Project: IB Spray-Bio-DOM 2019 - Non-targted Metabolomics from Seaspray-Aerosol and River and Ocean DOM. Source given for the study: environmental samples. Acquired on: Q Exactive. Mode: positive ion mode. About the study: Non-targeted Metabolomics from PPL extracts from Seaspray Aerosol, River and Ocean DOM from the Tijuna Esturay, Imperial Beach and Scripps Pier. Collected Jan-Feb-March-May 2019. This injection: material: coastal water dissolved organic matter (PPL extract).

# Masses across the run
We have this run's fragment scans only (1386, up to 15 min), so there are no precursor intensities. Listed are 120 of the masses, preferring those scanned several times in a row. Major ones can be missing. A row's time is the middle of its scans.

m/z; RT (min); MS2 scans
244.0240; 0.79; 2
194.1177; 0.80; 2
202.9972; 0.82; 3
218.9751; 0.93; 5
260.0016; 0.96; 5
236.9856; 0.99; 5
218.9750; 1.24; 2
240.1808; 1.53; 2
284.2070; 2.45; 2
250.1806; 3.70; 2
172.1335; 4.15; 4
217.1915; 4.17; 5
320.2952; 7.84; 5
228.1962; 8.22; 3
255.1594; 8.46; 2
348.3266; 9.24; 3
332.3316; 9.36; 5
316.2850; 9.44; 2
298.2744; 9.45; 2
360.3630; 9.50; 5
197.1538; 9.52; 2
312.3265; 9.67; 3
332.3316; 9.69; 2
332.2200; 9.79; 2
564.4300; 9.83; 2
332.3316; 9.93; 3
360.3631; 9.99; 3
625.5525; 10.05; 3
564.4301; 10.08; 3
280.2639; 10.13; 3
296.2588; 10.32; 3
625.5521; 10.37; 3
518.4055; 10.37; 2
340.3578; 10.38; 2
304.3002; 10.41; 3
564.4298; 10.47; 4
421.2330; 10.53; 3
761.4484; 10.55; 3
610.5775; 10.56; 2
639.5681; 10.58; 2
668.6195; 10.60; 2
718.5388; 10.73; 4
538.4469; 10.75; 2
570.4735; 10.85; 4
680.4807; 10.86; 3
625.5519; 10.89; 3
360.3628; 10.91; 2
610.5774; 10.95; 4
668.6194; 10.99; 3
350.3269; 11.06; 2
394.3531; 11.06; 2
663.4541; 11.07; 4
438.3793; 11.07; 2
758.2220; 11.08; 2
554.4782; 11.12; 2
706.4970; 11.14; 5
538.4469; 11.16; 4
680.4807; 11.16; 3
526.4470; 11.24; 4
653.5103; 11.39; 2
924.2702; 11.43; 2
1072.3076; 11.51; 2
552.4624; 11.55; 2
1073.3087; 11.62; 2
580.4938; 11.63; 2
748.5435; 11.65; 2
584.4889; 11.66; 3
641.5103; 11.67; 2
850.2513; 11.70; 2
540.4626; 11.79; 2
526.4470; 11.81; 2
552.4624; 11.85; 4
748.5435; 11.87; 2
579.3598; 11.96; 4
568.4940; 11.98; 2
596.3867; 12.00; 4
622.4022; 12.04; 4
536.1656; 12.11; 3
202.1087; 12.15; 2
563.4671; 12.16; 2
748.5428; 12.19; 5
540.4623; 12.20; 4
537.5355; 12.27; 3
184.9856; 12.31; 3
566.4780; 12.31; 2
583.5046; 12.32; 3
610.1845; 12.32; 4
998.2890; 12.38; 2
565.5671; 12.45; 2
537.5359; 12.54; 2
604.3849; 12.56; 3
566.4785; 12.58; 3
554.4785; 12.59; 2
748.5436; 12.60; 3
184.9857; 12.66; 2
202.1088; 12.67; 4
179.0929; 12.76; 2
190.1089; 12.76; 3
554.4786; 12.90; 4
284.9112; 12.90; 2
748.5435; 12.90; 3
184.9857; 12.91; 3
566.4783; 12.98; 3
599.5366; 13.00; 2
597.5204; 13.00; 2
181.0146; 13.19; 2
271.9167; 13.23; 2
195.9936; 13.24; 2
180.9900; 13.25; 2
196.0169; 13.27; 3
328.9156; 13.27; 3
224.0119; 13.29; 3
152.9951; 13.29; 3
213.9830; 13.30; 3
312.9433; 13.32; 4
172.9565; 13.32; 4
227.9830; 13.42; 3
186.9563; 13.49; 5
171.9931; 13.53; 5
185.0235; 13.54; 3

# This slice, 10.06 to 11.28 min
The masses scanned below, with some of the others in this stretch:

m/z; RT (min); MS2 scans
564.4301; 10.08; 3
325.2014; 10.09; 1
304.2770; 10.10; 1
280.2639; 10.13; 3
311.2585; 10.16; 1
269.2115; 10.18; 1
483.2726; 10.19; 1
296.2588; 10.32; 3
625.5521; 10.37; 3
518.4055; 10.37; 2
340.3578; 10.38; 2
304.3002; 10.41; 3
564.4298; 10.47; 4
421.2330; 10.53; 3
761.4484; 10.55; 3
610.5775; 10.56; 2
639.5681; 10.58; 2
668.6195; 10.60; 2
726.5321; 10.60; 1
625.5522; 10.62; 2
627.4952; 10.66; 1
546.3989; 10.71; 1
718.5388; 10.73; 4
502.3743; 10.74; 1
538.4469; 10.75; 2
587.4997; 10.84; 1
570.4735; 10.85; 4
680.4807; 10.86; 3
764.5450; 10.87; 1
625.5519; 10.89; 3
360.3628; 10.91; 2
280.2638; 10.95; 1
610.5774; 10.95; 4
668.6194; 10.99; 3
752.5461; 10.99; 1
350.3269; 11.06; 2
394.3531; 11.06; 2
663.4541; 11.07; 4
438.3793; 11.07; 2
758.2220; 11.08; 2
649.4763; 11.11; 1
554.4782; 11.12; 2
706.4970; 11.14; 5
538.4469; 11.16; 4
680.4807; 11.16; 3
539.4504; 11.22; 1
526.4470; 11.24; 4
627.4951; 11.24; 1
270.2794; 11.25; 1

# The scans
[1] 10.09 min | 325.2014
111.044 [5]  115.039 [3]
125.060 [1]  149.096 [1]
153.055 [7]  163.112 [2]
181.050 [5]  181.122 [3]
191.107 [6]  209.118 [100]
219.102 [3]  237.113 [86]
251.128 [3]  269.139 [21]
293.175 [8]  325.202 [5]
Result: Tentative composition C18H29O5+.
Peak assignments:
- 111.044 C6H7O2+
- 153.055 C8H9O3+
- 181.050 C9H9O4+
- 191.107 C12H15O2+
- 209.118 C12H17O3+
- 237.113 C13H17O4+
- 269.139 C14H21O5+
- 293.175 C17H25O4+
- 325.202 C18H29O5+ precursor

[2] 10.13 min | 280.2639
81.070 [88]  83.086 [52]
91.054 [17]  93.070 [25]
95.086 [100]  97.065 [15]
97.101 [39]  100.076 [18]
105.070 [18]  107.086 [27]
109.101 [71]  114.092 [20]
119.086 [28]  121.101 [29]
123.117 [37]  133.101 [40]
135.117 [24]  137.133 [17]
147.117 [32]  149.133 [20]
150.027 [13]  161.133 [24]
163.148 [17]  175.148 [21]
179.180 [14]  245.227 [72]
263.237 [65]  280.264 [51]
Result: Ion formula C18H34NO+; adduct and structure open. Class: Fatty Acyls.
Peak assignments:
- 81.070 C6H9+
- 83.086 C6H11+
- 91.054 C7H7+
- 93.070 C7H9+
- 95.086 C7H11+
- 97.065 C6H9O+
- 97.101 C7H13+
- 100.076 C5H10NO+
- 105.070 C8H9+
- 107.086 C8H11+
- 109.101 C8H13+
- 114.092 C6H12NO+
- 119.086 C9H11+
- 121.101 C9H13+
- 123.117 C9H15+
- 133.101 C10H13+
- 135.117 C10H15+
- 137.133 C10H17+
- 147.117 C11H15+
- 149.133 C11H17+
- 163.148 C12H19+
- 179.180 C13H23+
- 245.227 C18H29+
- 263.237 C18H31O+
- 280.264 C18H34NO+ precursor

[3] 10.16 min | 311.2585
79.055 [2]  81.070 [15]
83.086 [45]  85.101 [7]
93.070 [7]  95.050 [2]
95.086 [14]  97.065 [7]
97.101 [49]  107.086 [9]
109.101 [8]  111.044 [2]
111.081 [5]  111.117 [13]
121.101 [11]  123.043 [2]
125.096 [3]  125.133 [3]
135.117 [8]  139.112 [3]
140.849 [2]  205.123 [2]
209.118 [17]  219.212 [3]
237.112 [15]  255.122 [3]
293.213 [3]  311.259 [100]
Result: Ion formula C19H35O3+; adduct and structure open. Class: Glycerolipids.
Peak assignments:
- 79.055 C6H7+
- 81.070 C6H9+
- 83.086 C6H11+
- 85.101 C6H13+
- 93.070 C7H9+
- 95.050 C6H7O+
- 95.086 C7H11+
- 97.065 C6H9O+
- 97.101 C7H13+
- 107.086 C8H11+
- 109.101 C8H13+
- 111.044 C6H7O2+
- 111.081 C7H11O+
- 111.117 C8H15+
- 121.101 C9H13+
- 125.096 C8H13O+
- 125.133 C9H17+
- 135.117 C10H15+
- 139.112 C9H15O+
- 311.259 C19H35O3+ precursor

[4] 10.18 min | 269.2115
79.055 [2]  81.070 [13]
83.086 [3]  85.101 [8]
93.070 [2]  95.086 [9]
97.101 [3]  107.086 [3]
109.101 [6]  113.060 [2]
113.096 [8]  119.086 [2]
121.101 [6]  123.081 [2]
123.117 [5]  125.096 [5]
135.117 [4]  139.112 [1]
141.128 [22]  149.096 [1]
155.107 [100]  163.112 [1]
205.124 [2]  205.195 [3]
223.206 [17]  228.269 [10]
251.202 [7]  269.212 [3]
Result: Ion formula C16H29O3+; adduct and structure open.
Peak assignments:
- 81.070 C6H9+
- 85.101 C6H13+
- 95.086 C7H11+
- 109.101 C8H13+
- 113.096 C7H13O+
- 121.101 C9H13+
- 123.117 C9H15+
- 125.096 C8H13O+
- 141.128 C9H17O+
- 155.107 C9H15O2+
- 223.206 C15H27O+
- 251.202 C16H27O2+
- 269.212 C16H29O3+ precursor

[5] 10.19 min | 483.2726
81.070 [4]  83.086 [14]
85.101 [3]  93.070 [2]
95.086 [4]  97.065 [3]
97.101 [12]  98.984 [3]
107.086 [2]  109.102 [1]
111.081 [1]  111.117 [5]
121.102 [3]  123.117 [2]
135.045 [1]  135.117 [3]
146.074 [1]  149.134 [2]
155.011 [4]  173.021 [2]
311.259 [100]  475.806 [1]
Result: Likely formula C22H43O9P ([M+H]+, ion C22H44O9P+). Class: Glycerophospholipids.
Peak assignments:
- 81.070 C6H9+
- 83.086 C6H11+
- 97.101 C7H13+
- 111.117 C8H15+
- 155.011 C3H8O5P+
- 311.259 C19H35O3+

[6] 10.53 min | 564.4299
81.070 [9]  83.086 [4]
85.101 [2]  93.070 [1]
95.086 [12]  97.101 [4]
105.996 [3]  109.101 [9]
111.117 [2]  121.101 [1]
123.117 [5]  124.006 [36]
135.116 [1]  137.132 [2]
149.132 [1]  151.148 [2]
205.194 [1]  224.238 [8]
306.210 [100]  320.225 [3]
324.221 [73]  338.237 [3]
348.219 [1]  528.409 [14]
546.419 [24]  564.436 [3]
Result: Likely formula C30H61NO6S ([M+H]+, ion C30H62NO6S+). Class: Fatty Acyls.
Ranked candidates for C30H61NO6S [M+H]+:
- CCCCCCCCCCCCCC(O)C(=O)NC(CS(=O)(=O)O)C(O)CCCCCCCCCCCC, p=0.13
- none of these, p=0.87
Peak assignments:
- 81.070 C6H9+
- 83.086 C6H11+
- 95.086 C7H11+
- 97.101 C7H13+
- 109.101 C8H13+
- 123.117 C9H15+
- 124.006 C2H6NO3S+
- 224.238 C15H30N+
- 306.210 C15H32NO3S+
- 324.221 C15H34NO4S+
- 528.409 C30H58NO4S+
- 546.419 C30H60NO5S+
- 564.436 C30H62NO6S+ precursor

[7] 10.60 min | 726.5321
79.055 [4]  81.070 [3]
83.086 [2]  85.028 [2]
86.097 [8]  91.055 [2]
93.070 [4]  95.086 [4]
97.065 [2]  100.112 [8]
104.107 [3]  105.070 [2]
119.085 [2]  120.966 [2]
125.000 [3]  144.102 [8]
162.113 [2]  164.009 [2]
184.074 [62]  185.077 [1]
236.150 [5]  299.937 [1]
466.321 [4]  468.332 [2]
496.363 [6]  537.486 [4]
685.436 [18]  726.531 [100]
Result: Level 3: DGTS 34:7 | C44H71NO7 | [M+H]+.
Peak assignments:
- 79.055 C6H7+
- 81.070 C6H9+
- 93.070 C7H9+
- 95.086 C7H11+
- 100.112 C6H14N+
- 144.102 C7H14NO2+
- 236.150 C10H22NO5+
- 496.363 C28H50NO6+
- 726.531 C44H72NO7+ precursor

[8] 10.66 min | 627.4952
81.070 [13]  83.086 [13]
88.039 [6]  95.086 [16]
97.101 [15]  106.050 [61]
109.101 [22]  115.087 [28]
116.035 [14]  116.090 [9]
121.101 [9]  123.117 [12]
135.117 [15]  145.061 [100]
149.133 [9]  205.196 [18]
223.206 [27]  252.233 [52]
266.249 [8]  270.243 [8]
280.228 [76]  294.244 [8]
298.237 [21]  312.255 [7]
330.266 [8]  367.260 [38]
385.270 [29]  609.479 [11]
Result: Likely formula C35H66N2O7 ([M+H]+, ion C35H67N2O7+). Class: Carboxylic acids and derivatives.
Ranked candidates for C35H66N2O7 [M+H]+:
- CC(C)CCCCCCCCCCCC(=O)OC(CCCCCCCCCC(C)C)CC(=O)NCC(=O)NC(CO)C(=O)O (in silico), p=0.11
- CCCCCCCCCCCCCCC(=O)OC(CCCCCCC)CCCCCCC(=O)NCC(=O)NC(CO)C(=O)O, p=0.07
- none of these, p=0.82
Peak assignments:
- 81.070 C6H9+
- 83.086 C6H11+
- 88.039 C3H6NO2+
- 95.086 C7H11+
- 97.101 C7H13+
- 106.050 C3H8NO3+
- 109.101 C8H13+
- 115.087 C5H11N2O+
- 116.035 C4H6NO3+
- 121.101 C9H13+
- 123.117 C9H15+
- 135.117 C10H15+
- 145.061 C5H9N2O3+
- 149.133 C11H17+
- 205.196 C15H25+
- 223.206 C15H27O+
- 252.233 C16H30NO+
- 266.249 C17H32NO+
- 270.243 C16H32NO2+
- 280.228 C17H30NO2+
- 294.244 C18H32NO2+
- 298.237 C17H32NO3+
- 312.255 C18H34NO3+
- 367.260 C20H35N2O4+
- 385.270 C20H37N2O5+

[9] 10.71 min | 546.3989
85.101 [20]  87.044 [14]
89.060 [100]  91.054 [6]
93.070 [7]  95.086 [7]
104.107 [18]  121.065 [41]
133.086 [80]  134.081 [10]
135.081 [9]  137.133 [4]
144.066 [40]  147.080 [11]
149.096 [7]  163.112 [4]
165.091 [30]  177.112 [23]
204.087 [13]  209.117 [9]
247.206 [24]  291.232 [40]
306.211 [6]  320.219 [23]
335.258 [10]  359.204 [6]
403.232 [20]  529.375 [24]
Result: Ion formula C29H56NO8+; adduct and structure open. Class: Benzene and substituted derivatives.
Peak assignments:
- 85.101 C6H13+
- 87.044 C4H7O2+
- 91.054 C7H7+
- 93.070 C7H9+
- 95.086 C7H11+
- 121.065 C8H9O+
- 135.081 C9H11O+
- 137.133 C10H17+
- 147.080 C10H11O+
- 149.096 C10H13O+
- 163.112 C11H15O+
- 165.091 C10H13O2+
- 204.087 C8H14NO5+
- 209.117 C12H17O3+
- 247.206 C17H27O+
- 291.232 C19H31O2+
- 403.232 C20H35O8+
- 529.375 C29H53O8+

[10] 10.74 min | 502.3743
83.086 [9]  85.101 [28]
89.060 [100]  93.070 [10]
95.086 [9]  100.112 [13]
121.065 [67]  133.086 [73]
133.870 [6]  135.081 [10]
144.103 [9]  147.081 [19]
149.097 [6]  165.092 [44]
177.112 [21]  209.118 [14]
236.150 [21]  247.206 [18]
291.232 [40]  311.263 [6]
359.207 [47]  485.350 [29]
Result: Ion formula C27H52NO7+; adduct and structure open. Class: Benzene and substituted derivatives.
Peak assignments:
- 83.086 C6H11+
- 85.101 C6H13+
- 93.070 C7H9+
- 95.086 C7H11+
- 121.065 C8H9O+
- 135.081 C9H11O+
- 147.081 C10H11O+
- 149.097 C10H13O+
- 165.092 C10H13O2+
- 209.118 C12H17O3+
- 236.150 C10H22NO5+
- 247.206 C17H27O+
- 359.207 C18H31O7+

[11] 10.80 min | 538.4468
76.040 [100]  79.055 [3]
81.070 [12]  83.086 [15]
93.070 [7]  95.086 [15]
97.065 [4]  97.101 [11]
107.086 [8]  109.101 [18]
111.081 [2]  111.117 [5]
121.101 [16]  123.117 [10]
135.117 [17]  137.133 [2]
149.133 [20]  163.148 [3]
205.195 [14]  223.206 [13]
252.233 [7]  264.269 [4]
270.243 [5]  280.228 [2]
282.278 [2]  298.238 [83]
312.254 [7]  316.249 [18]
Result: Ion formula C32H60NO5+; adduct and structure open. Class: Carboxylic acids and derivatives.
Peak assignments:
- 76.040 C2H6NO2+
- 81.070 C6H9+
- 83.086 C6H11+
- 93.070 C7H9+
- 95.086 C7H11+
- 97.101 C7H13+
- 107.086 C8H11+
- 109.101 C8H13+
- 111.117 C8H15+
- 121.101 C9H13+
- 123.117 C9H15+
- 135.117 C10H15+
- 149.133 C11H17+
- 205.195 C15H25+
- 223.206 C15H27O+
- 252.233 C16H30NO+
- 270.243 C16H32NO2+
- 298.238 C17H32NO3+
- 312.254 C18H34NO3+
- 316.249 C17H34NO4+

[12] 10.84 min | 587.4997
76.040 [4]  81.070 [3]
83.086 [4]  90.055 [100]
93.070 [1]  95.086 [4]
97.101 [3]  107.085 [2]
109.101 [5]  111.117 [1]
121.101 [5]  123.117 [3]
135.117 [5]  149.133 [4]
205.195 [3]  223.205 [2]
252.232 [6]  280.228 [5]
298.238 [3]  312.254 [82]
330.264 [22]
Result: Tentative composition C33H67N2O6+. Another ion of the same compound would help confirm this.
Peak assignments:
- 76.040 C2H6NO2+
- 83.086 C6H11+
- 90.055 C3H8NO2+
- 109.101 C8H13+
- 121.101 C9H13+
- 135.117 C10H15+
- 149.133 C11H17+
- 252.232 C16H30NO+
- 280.228 C17H30NO2+
- 312.254 C18H34NO3+
- 330.264 C18H36NO4+

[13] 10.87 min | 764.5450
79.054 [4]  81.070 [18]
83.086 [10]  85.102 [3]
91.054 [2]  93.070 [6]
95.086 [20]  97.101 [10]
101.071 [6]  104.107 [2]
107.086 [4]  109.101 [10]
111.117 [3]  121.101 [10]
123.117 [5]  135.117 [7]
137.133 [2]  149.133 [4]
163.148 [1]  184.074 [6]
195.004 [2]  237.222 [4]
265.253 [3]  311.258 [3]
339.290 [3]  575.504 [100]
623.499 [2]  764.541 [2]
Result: phosphatidylglycerol (or its isomer BMP); PG 34:2; C40H75O10P; [M+NH4]+.
Peak assignments:
- 79.054 C6H7+
- 81.070 C6H9+
- 83.086 C6H11+
- 93.070 C7H9+
- 95.086 C7H11+
- 97.101 C7H13+
- 107.086 C8H11+
- 109.101 C8H13+
- 121.101 C9H13+
- 123.117 C9H15+
- 135.117 C10H15+
- 575.504 C37H67O4+
- 764.541 C40H79NO10P+ precursor

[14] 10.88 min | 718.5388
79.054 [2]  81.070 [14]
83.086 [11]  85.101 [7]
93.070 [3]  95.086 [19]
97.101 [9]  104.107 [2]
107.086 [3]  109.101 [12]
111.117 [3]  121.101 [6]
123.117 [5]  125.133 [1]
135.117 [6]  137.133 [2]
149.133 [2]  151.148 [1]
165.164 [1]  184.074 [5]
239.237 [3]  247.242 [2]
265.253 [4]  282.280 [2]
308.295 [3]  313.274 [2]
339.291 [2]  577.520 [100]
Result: phosphatidylethanolamine; PE 34:1; C39H76NO8P; [M+H]+. Sum composition; the individual chains are not resolved.
Peak assignments:
- 81.070 C6H9+
- 83.086 C6H11+
- 85.101 C6H13+
- 95.086 C7H11+
- 97.101 C7H13+
- 109.101 C8H13+
- 121.101 C9H13+
- 123.117 C9H15+
- 135.117 C10H15+
- 577.520 C37H69O4+

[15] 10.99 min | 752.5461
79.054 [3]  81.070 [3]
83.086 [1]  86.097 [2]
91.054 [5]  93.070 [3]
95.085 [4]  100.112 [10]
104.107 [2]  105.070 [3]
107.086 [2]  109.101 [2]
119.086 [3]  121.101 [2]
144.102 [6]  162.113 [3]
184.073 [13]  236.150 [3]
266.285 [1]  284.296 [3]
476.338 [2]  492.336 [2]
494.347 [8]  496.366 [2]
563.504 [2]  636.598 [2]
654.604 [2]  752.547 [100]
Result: Lipid: DGTS 36:8 (C46H73NO7, [M+H]+).
Peak assignments:
- 79.054 C6H7+
- 81.070 C6H9+
- 83.086 C6H11+
- 91.054 C7H7+
- 93.070 C7H9+
- 95.085 C7H11+
- 100.112 C6H14N+
- 105.070 C8H9+
- 107.086 C8H11+
- 109.101 C8H13+
- 119.086 C9H11+
- 121.101 C9H13+
- 144.102 C7H14NO2+
- 162.113 C7H16NO3+
- 236.150 C10H22NO5+
- 266.285 C18H36N+
- 284.296 C18H38NO+
- 476.338 C28H46NO5+
- 494.347 C28H48NO6+
- 496.366 C28H50NO6+
- 563.504 C36H67O4+
- 752.547 C46H74NO7+ precursor

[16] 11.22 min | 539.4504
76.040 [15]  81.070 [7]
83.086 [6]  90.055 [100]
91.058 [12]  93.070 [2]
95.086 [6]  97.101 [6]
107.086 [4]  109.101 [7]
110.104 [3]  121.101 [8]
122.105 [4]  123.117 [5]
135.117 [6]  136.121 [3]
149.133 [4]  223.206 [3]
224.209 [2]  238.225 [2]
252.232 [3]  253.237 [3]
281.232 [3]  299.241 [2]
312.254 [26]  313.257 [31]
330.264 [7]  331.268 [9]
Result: Likely formula C32H59NO5 ([M+H]+, ion C32H60NO5+). Class: Carboxylic acids and derivatives. What was isolated is the M+1 isotope of that ion.

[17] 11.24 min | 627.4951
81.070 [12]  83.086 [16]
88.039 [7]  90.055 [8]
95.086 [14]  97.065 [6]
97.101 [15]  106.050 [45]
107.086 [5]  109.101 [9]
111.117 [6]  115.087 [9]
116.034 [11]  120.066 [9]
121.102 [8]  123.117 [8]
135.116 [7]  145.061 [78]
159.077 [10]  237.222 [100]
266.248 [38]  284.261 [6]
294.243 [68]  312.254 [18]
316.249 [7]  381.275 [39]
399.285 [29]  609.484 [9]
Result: Likely formula C35H66N2O7 ([M+H]+, ion C35H67N2O7+). Class: Carboxylic acids and derivatives.
Ranked candidates for C35H66N2O7 [M+H]+:
- NAGlySer 14:0/16:0, CCCCCCCCCCCCCC(=O)OC(CCCCCCCC)CCCCCCC(=O)NCC(=O)NC(CO)C(=O)O, p=0.09
- CC(C)CCCCCCCCCCC(=O)OC(CCCCCCCCCCC(C)C)CC(=O)NCC(=O)NC(CO)C(=O)O (in silico), p=0.05
- CCCCCCCCCCCCCC(=O)OC(CCCCCCCCCCCCC)CC(=O)NCC(=O)NC(CO)C(=O)O (in silico), p=0.03
- none of these, p=0.83
Peak assignments:
- 81.070 C6H9+
- 83.086 C6H11+
- 88.039 C3H6NO2+
- 90.055 C3H8NO2+
- 95.086 C7H11+
- 97.065 C6H9O+
- 97.101 C7H13+
- 106.050 C3H8NO3+
- 107.086 C8H11+
- 109.101 C8H13+
- 111.117 C8H15+
- 115.087 C5H11N2O+
- 116.034 C4H6NO3+
- 120.066 C4H10NO3+
- 121.102 C9H13+
- 123.117 C9H15+
- 135.116 C10H15+
- 145.061 C5H9N2O3+
- 159.077 C6H11N2O3+
- 237.222 C16H29O+
- 266.248 C17H32NO+
- 294.243 C18H32NO2+
- 312.254 C18H34NO3+
- 316.249 C17H34NO4+
- 381.275 C21H37N2O4+
- 399.285 C21H39N2O5+
- 609.484 C35H65N2O6+

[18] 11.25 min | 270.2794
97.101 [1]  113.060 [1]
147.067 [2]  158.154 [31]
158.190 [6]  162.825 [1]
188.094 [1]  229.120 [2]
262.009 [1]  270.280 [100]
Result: Ion formula C17H36NO+; adduct and structure open.
Ranked candidates for C17H35NO [M+H]+:
- N-octylnonanamide, CCCCCCCCNC(=O)CCCCCCCC, p=0.21
- none of these, p=0.79
Peak assignments:
- 158.154 C9H20NO+
- 158.190 C10H24N+
- 270.280 C17H36NO+ precursor

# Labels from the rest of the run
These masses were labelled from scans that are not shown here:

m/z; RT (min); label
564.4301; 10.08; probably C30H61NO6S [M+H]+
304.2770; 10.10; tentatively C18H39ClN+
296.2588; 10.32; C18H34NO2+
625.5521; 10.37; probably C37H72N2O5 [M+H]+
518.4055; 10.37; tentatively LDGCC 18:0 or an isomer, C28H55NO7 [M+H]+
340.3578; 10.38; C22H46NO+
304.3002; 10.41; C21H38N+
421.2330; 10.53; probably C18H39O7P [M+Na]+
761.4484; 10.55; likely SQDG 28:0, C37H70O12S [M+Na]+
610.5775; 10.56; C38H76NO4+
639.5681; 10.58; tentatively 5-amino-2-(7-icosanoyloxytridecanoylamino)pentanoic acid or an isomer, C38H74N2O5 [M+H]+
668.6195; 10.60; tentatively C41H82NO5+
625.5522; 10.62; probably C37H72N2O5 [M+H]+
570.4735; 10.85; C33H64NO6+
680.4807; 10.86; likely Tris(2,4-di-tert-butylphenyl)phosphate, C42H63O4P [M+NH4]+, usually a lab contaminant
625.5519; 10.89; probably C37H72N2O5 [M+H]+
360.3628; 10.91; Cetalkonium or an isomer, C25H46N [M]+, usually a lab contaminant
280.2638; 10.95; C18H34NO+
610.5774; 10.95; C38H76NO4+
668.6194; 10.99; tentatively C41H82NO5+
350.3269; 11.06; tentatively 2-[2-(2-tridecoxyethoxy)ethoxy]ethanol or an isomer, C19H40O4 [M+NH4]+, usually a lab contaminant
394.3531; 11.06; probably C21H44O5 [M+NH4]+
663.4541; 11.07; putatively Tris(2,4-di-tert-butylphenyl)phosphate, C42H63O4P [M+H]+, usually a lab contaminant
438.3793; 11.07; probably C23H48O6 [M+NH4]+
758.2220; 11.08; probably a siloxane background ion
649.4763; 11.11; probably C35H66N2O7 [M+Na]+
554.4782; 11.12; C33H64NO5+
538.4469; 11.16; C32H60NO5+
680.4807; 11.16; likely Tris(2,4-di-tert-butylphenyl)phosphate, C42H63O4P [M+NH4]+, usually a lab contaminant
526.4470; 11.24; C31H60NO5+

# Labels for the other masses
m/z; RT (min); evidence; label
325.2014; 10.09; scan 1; tentatively C18H29O5+
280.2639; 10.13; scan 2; C18H34NO+
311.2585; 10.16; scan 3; C19H35O3+
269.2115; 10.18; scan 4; C16H29O3+
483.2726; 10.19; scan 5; probably C22H43O9P [M+H]+
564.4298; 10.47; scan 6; probably C30H61NO6S [M+H]+
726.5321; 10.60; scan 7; DGTS 34:7, C44H71NO7 [M+H]+
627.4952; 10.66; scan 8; probably C35H66N2O7 [M+H]+
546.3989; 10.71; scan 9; C29H56NO8+
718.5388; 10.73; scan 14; PE 34:1, C39H76NO8P [M+H]+
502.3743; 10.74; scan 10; C27H52NO7+
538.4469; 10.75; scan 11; C32H60NO5+
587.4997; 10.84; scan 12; tentatively C33H67N2O6+
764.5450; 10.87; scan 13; PG 34:2 or its isomer BMP, C40H75O10P [M+NH4]+
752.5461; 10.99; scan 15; DGTS 36:8, C46H73NO7 [M+H]+
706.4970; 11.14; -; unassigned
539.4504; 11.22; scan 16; perhaps an isotope peak of C32H60NO5+
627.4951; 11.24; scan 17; probably C35H66N2O7 [M+H]+
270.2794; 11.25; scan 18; C17H36NO+